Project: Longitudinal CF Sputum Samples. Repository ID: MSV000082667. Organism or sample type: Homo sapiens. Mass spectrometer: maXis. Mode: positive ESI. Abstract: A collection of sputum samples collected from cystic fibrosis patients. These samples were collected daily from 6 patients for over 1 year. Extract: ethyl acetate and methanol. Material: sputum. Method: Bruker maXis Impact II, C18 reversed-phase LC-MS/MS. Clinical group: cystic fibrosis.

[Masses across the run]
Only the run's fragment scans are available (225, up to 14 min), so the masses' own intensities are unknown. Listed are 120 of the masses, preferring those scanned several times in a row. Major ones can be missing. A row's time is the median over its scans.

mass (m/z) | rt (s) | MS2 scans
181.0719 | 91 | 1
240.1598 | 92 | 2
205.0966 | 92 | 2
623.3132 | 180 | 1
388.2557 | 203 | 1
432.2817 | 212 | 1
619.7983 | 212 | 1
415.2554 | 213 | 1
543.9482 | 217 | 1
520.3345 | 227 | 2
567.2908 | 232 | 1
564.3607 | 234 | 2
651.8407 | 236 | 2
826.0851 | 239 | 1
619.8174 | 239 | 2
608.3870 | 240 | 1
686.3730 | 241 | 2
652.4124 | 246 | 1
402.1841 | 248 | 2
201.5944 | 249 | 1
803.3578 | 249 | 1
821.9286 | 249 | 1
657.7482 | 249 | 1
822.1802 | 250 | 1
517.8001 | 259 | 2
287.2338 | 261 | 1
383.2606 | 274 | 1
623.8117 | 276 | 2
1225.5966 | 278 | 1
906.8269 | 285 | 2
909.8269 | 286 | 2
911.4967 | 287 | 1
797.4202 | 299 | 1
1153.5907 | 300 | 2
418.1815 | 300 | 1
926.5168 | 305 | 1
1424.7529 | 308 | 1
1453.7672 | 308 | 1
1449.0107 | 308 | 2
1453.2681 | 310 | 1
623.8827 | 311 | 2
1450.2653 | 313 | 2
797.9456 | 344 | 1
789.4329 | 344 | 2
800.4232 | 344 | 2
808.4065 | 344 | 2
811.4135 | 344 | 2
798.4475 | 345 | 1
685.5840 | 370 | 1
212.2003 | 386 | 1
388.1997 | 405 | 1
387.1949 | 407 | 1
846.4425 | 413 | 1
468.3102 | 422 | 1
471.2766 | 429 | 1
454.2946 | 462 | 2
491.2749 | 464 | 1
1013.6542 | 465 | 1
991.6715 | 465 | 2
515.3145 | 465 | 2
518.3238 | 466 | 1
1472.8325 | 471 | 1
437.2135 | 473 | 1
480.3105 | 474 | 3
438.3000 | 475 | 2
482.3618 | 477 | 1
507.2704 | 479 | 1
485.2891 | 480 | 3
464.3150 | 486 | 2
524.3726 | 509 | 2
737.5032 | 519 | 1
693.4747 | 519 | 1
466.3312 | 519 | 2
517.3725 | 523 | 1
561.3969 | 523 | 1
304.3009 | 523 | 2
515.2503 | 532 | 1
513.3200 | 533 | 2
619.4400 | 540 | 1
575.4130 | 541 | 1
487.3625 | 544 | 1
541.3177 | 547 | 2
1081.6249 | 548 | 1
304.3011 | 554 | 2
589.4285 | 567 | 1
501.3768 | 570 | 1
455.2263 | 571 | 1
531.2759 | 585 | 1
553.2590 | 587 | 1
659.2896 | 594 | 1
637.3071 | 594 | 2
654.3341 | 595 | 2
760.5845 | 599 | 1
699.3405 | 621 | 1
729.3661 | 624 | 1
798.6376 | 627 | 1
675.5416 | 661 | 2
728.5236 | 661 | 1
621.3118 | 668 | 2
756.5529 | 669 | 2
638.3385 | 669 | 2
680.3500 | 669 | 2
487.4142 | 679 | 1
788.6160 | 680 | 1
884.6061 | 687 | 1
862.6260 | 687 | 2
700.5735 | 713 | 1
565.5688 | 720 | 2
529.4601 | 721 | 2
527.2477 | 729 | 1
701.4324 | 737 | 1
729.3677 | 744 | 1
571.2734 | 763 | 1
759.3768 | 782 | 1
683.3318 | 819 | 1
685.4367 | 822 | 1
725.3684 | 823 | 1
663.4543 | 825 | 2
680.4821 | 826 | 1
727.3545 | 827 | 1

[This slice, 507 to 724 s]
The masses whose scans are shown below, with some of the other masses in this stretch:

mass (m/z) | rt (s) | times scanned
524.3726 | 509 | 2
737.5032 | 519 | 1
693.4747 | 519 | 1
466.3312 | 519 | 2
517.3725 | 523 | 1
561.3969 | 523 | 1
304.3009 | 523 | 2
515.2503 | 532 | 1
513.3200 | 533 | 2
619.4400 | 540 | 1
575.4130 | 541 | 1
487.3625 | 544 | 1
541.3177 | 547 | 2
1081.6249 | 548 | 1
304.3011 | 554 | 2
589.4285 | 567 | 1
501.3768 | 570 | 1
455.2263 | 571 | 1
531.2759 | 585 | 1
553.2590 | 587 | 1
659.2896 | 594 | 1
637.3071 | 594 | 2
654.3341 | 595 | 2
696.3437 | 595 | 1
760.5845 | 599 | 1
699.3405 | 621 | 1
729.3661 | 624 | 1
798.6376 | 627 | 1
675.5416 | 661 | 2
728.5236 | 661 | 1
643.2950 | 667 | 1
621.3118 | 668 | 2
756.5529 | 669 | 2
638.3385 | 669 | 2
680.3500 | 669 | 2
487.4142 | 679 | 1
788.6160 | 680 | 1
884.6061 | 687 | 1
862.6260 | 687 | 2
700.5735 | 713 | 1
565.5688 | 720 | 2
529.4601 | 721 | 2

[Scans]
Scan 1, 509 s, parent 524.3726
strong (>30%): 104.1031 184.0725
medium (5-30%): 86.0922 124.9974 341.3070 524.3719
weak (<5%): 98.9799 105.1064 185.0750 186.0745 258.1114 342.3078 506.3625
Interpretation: The ion is C26H55NO7P+. Estimated probability 0.98. Likely class: Glycerophospholipids. This scan alone may not settle the call.
Assigned peaks: 524.3719 precursor; 341.3070 C24H39N+•; 184.0725 C5H15NO4P+

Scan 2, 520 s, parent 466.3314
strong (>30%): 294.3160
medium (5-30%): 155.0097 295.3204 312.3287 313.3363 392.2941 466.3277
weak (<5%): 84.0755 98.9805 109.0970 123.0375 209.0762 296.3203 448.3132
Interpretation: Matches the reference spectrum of LPE O-18:1: C23H48NO6P, ion [M+H]+. Compound class: ether lysophosphatidylethanolamine.
Assigned peaks: 466.3277 precursor; 392.2941 C20H43NO4P+ loss of C3H6O2; 294.3160 C20H40N+; 155.0097 C3H8O5P+

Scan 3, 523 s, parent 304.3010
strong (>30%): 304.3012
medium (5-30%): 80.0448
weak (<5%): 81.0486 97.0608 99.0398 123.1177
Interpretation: The ion is C21H38N+.

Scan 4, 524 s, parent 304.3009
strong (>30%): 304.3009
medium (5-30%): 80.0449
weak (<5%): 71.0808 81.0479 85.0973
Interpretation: The ion is C21H38N+.

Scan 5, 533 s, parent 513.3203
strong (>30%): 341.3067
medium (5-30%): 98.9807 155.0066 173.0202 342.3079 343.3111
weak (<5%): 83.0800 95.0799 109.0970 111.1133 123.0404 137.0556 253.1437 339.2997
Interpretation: The ion is C24H50O9P+. This scan alone may not settle the call.

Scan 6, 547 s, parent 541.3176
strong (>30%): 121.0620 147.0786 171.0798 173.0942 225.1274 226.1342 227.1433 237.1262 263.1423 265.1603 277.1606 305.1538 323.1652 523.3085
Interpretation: Tentatively Ciclesonide, CC(C)C(=O)OCC(=O)C12OC(C3CCCCC3)OC1CC1C3CCC4=CC(=O)C=CC4(C)C3C(O)CC12C (C32H44O7, [M+H]+). Estimated probability 0.67. Likely class: Steroids and steroid derivatives.
Assigned peaks: 323.1652 C21H23O3+; 305.1538 C21H21O2+; 263.1423 C19H19O+; 237.1262 C17H17O+; 227.1433 C16H19O+; 226.1342 C16H18O+•; 225.1274 C16H17O+; 171.0798 C12H11O+
Ranked candidates: Ciclesonide, CC(C)C(=O)OCC(=O)C12OC(C3CCCCC3)OC1CC1C3CCC4=CC(=O)C=CC4(C)C3C(O)CC12C as [M+H]+ 0.67; CC(=O)C12OC(C3CCCCC3)OC1CC1C3CCC4=CC(=O)C(OC(=O)C(C)C)=CC4(C)C3C(O)CC12C as [M+H]+ 0.07; CCCCCCOC(=O)OCC(=O)C12OC(CCC)OC1CC1C3CC=C4CC(=O)C=CC4(C)C3C(O)CC12C as [M+H-H2O]+ 0.05; CC(C)C(=O)OCC(=O)C1C2CC3C4CCC5=CC(=O)C=C(OC(C6CCCCC6)O2)C5(C)C4C(O)CC31C as [M+H]+ 0.05; none of these 0.16

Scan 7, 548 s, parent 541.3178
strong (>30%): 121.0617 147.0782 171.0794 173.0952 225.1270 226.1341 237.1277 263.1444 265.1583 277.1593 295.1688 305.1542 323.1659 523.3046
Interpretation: Tentatively Ciclesonide, CC(C)C(=O)OCC(=O)C12OC(C3CCCCC3)OC1CC1C3CCC4=CC(=O)C=CC4(C)C3C(O)CC12C (C32H44O7, [M+H]+). Estimated probability 0.67. Likely class: Steroids and steroid derivatives.
Assigned peaks: 523.3046 C32H43O6+ loss of H2O; 305.1542 C21H21O2+; 295.1688 C20H23O2+; 277.1593 C20H21O+; 265.1583 C19H21O+; 237.1277 C17H17O+; 226.1341 C16H18O+•; 225.1270 C16H17O+; 173.0952 C12H13O+; 171.0794 C12H11O+
Ranked candidates: Ciclesonide, CC(C)C(=O)OCC(=O)C12OC(C3CCCCC3)OC1CC1C3CCC4=CC(=O)C=CC4(C)C3C(O)CC12C as [M+H]+ 0.67; CC(=O)C12OC(C3CCCCC3)OC1CC1C3CCC4=CC(=O)C(OC(=O)C(C)C)=CC4(C)C3C(O)CC12C as [M+H]+ 0.07; CCCCCCOC(=O)OCC(=O)C12OC(CCC)OC1CC1C3CC=C4CC(=O)C=CC4(C)C3C(O)CC12C as [M+H-H2O]+ 0.05; CC(C)C(=O)OCC(=O)C1C2CC3C4CCC5=CC(=O)C=C(OC(C6CCCCC6)O2)C5(C)C4C(O)CC31C as [M+H]+ 0.05; none of these 0.16

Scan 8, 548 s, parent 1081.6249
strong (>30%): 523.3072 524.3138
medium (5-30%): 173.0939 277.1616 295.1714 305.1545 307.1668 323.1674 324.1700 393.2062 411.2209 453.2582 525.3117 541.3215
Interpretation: Ion formula probably C64H89O14+. This ion alone may not settle the call. Some main peaks are unassigned, so the spectrum may be mixed.

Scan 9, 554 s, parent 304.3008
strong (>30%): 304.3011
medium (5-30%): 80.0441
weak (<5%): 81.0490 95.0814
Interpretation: The ion is C21H38N+. This scan alone may not settle the call.

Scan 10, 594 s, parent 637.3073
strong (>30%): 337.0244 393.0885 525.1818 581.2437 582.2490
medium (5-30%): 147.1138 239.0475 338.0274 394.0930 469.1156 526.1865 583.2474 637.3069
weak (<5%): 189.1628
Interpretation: Ion formula probably C33H51O8P2+. Estimated probability 0.58.
Assigned peaks: 637.3069 precursor; 581.2437 C29H43O8P2+ loss of C4H8; 525.1818 C25H35O8P2+; 469.1156 C21H27O8P2+; 189.1628 C14H21+
Ranked candidates for C33H50O8P2 [M+H]+: CC(C)(C)c1ccc(OP2(=O)OCC3(CO2)COP(=O)(Oc2ccc(C(C)(C)C)cc2C(C)(C)C)OC3)c(C(C)(C)C)c1 0.44; none of these 0.56

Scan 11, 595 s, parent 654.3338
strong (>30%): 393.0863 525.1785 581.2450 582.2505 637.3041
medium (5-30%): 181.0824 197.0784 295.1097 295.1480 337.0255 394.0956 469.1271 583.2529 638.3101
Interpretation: Ion formula probably C33H54NO8P2+. This spectrum alone may not be enough to confirm it. Estimated probability 0.61.
Assigned peaks: 637.3041 C33H51O8P2+ loss of NH3; 581.2450 C29H43O8P2+ loss of C4H11N; 525.1785 C25H35O8P2+; 394.0956 C18H22NO5P2+; 393.0863 C15H23O8P2+; 337.0255 C18H10O5P+; 295.1480 C23H19+
Ranked candidates for C33H50O8P2 [M+NH4]+: CC(C)(C)c1ccc(OP2(=O)OCC3(CO2)COP(=O)(Oc2ccc(C(C)(C)C)cc2C(C)(C)C)OC3)c(C(C)(C)C)c1 0.30; none of these 0.70

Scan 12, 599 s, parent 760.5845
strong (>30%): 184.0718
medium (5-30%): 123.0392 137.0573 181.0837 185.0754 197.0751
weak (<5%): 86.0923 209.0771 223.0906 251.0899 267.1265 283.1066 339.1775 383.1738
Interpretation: phosphatidylcholine; PC 34:1; C42H82NO8P; [M+H]+.
Assigned peaks: 251.0899 C13H15O5+; 184.0718 C5H15NO4P+

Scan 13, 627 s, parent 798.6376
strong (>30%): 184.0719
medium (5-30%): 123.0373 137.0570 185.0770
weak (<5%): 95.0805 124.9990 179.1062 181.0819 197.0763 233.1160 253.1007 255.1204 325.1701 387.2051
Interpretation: [M+H]+ of PC O-38:3, C46H88NO7P (rule-based lipid annotation). Only the total of carbons and double bonds is known.
Assigned peaks: 184.0719 C5H15NO4P+

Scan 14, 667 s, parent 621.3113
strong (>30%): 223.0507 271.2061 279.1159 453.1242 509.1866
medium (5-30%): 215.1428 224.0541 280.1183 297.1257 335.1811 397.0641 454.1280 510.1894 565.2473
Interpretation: Ion C33H51O7P2+, likely [M+H]+ of C33H50O7P2; structure open. Estimated probability 0.92. Likely class: Benzene and substituted derivatives.
Assigned peaks: 565.2473 C29H43O7P2+ loss of C4H8; 509.1866 C25H35O7P2+; 453.1242 C21H27O7P2+; 279.1159 C22H15+; 271.2061 C19H27O+; 223.0507 C11H12O3P+; 215.1428 C15H19O+

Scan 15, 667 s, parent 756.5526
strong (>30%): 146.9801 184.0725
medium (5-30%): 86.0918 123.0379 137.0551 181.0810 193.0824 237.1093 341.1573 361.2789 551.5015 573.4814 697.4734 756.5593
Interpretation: Ion C42H79NO8P+, likely [M+H]+ of C42H78NO8P; structure open. Estimated probability 0.76.
Assigned peaks: 756.5593 precursor; 551.5015 C35H67O4+; 184.0725 C5H15NO4P+

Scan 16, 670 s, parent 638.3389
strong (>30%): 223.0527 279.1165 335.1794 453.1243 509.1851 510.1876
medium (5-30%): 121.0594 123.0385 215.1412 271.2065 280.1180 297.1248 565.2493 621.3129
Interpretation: Elutes with scan 14, and the two masses fit one molecule, C33H50O7P2, as [M+H]+ there and [M+NH4]+ here. The ion is then C33H54NO7P2+.
Assigned peaks: 621.3129 C33H51O7P2+ loss of NH3; 565.2493 C29H43O7P2+ loss of C4H11N; 509.1851 C25H35O7P2+; 453.1243 C21H27O7P2+; 335.1794 C26H23+; 297.1248 C15H22O4P+; 279.1165 C22H15+; 271.2065 C19H27O+; 215.1412 C15H19O+
Ranked candidates for C33H50O7P2 [M+NH4]+: CC(C)(C)c1ccc(OP2OCC3(CO2)COP(=O)(Oc2ccc(C(C)(C)C)cc2C(C)(C)C)OC3)c(C(C)(C)C)c1 0.54; none of these 0.46

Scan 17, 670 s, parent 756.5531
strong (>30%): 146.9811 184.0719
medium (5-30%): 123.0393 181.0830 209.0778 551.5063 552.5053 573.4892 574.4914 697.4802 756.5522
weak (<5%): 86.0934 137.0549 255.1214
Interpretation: Ion formula probably C42H79NO8P+. Estimated probability 0.66.
Assigned peaks: 756.5522 precursor; 697.4802 C39H70O8P+ loss of C3H9N; 255.1214 C13H19O5+; 184.0719 C5H15NO4P+

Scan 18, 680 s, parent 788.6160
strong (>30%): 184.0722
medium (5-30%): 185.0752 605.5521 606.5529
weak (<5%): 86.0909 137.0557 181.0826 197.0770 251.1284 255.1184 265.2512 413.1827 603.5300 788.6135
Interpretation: [M+H]+ of PC 36:1, C44H86NO8P (rule-based lipid annotation).
Assigned peaks: 788.6135 precursor; 184.0722 C5H15NO4P+

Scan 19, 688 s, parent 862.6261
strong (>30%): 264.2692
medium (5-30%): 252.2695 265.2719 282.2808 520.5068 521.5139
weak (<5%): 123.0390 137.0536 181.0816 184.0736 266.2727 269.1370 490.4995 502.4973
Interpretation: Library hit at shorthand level: Hex2Cer 18:1;O2/16:0 | C46H87NO13 | [M+H]+. Double-bond positions are not determined. Compound class: dihexosylceramide.
Assigned peaks: 520.5068 C34H66NO2+; 502.4973 C34H64NO+; 490.4995 C33H64NO+; 264.2692 C18H34N+; 252.2695 C17H34N+

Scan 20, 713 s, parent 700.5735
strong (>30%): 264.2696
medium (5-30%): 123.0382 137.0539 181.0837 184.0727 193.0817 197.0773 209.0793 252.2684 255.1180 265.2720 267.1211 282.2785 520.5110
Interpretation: HexCer 18:1;O2/16:0, C40H77NO8, [M+H]+; hexosylceramide by its class-specific fragments. Double-bond positions are not determined.
Assigned peaks: 520.5110 C34H66NO2+; 282.2785 C18H36NO+; 267.1211 C14H19O5+; 264.2696 C18H34N+; 252.2684 C17H34N+; 209.0793 C11H13O4+

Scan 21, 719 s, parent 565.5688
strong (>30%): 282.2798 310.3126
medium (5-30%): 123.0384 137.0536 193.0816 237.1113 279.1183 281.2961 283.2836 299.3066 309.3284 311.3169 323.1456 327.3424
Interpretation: Ion formula probably C36H73N2O2+. This scan alone may not settle the call.

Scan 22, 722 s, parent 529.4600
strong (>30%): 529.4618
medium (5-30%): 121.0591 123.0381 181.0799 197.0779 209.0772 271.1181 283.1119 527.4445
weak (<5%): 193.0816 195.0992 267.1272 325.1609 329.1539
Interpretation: Ion formula probably C33H62NaO3+. This ion alone may not settle the call.

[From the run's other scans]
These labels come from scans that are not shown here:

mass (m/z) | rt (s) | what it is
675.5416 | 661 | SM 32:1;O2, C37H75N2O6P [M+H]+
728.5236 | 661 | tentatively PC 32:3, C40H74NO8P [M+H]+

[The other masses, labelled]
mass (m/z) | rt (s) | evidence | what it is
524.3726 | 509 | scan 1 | probably C26H55NO7P+
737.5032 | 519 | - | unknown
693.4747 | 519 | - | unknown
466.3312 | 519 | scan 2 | putatively LPE O-18:1, C23H48NO6P [M+H]+
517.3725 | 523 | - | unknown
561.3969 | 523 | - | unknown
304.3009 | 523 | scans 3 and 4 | probably C21H38N+
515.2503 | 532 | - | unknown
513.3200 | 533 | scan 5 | probably C24H50O9P+
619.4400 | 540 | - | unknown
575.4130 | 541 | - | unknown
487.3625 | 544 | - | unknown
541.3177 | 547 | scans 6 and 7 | tentatively Ciclesonide, C32H44O7 [M+H]+
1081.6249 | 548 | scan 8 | tentatively C64H89O14+ (the spectrum may be mixed)
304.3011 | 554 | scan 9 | probably C21H38N+
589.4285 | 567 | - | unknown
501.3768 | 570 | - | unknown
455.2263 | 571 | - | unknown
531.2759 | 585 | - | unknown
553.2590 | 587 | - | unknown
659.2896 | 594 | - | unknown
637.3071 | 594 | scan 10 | tentatively C33H51O8P2+
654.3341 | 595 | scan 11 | tentatively C33H54NO8P2+
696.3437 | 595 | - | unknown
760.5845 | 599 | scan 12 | PC 34:1, C42H82NO8P [M+H]+
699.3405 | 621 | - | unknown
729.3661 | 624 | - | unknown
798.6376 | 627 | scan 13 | PC O-38:3, C46H88NO7P [M+H]+
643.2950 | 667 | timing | probably [M+Na]+ of the molecule that gives 621.3118 (C33H50O7P2)
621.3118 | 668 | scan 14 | probably C33H50O7P2 [M+H]+
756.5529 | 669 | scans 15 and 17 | probably C42H78NO8P [M+H]+
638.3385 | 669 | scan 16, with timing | probably [M+NH4]+ of the molecule that gives 621.3118 (C33H50O7P2)
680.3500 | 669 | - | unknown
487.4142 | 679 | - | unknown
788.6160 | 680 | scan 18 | PC 36:1, C44H86NO8P [M+H]+
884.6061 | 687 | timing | probably [M+Na]+ of the molecule that gives 862.6260 (putatively Hex2Cer 18:1;O2/16:0)
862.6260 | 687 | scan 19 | putatively Hex2Cer 18:1;O2/16:0, C46H87NO13 [M+H]+
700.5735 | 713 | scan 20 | HexCer 18:1;O2/16:0, C40H77NO8 [M+H]+
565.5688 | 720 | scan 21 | tentatively C36H73N2O2+
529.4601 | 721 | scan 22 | tentatively C33H62NaO3+

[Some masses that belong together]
- At 668 s, 3 masses probably come from one molecule, C33H50O7P2: 621.3118 [M+H]+, 643.2950 [M+Na]+ and 638.3385 [M+NH4]+.
- At 687 s, 2 masses probably come from one molecule, putatively Hex2Cer 18:1;O2/16:0 (C46H87NO13): 862.6260 [M+H]+ and 884.6061 [M+Na]+.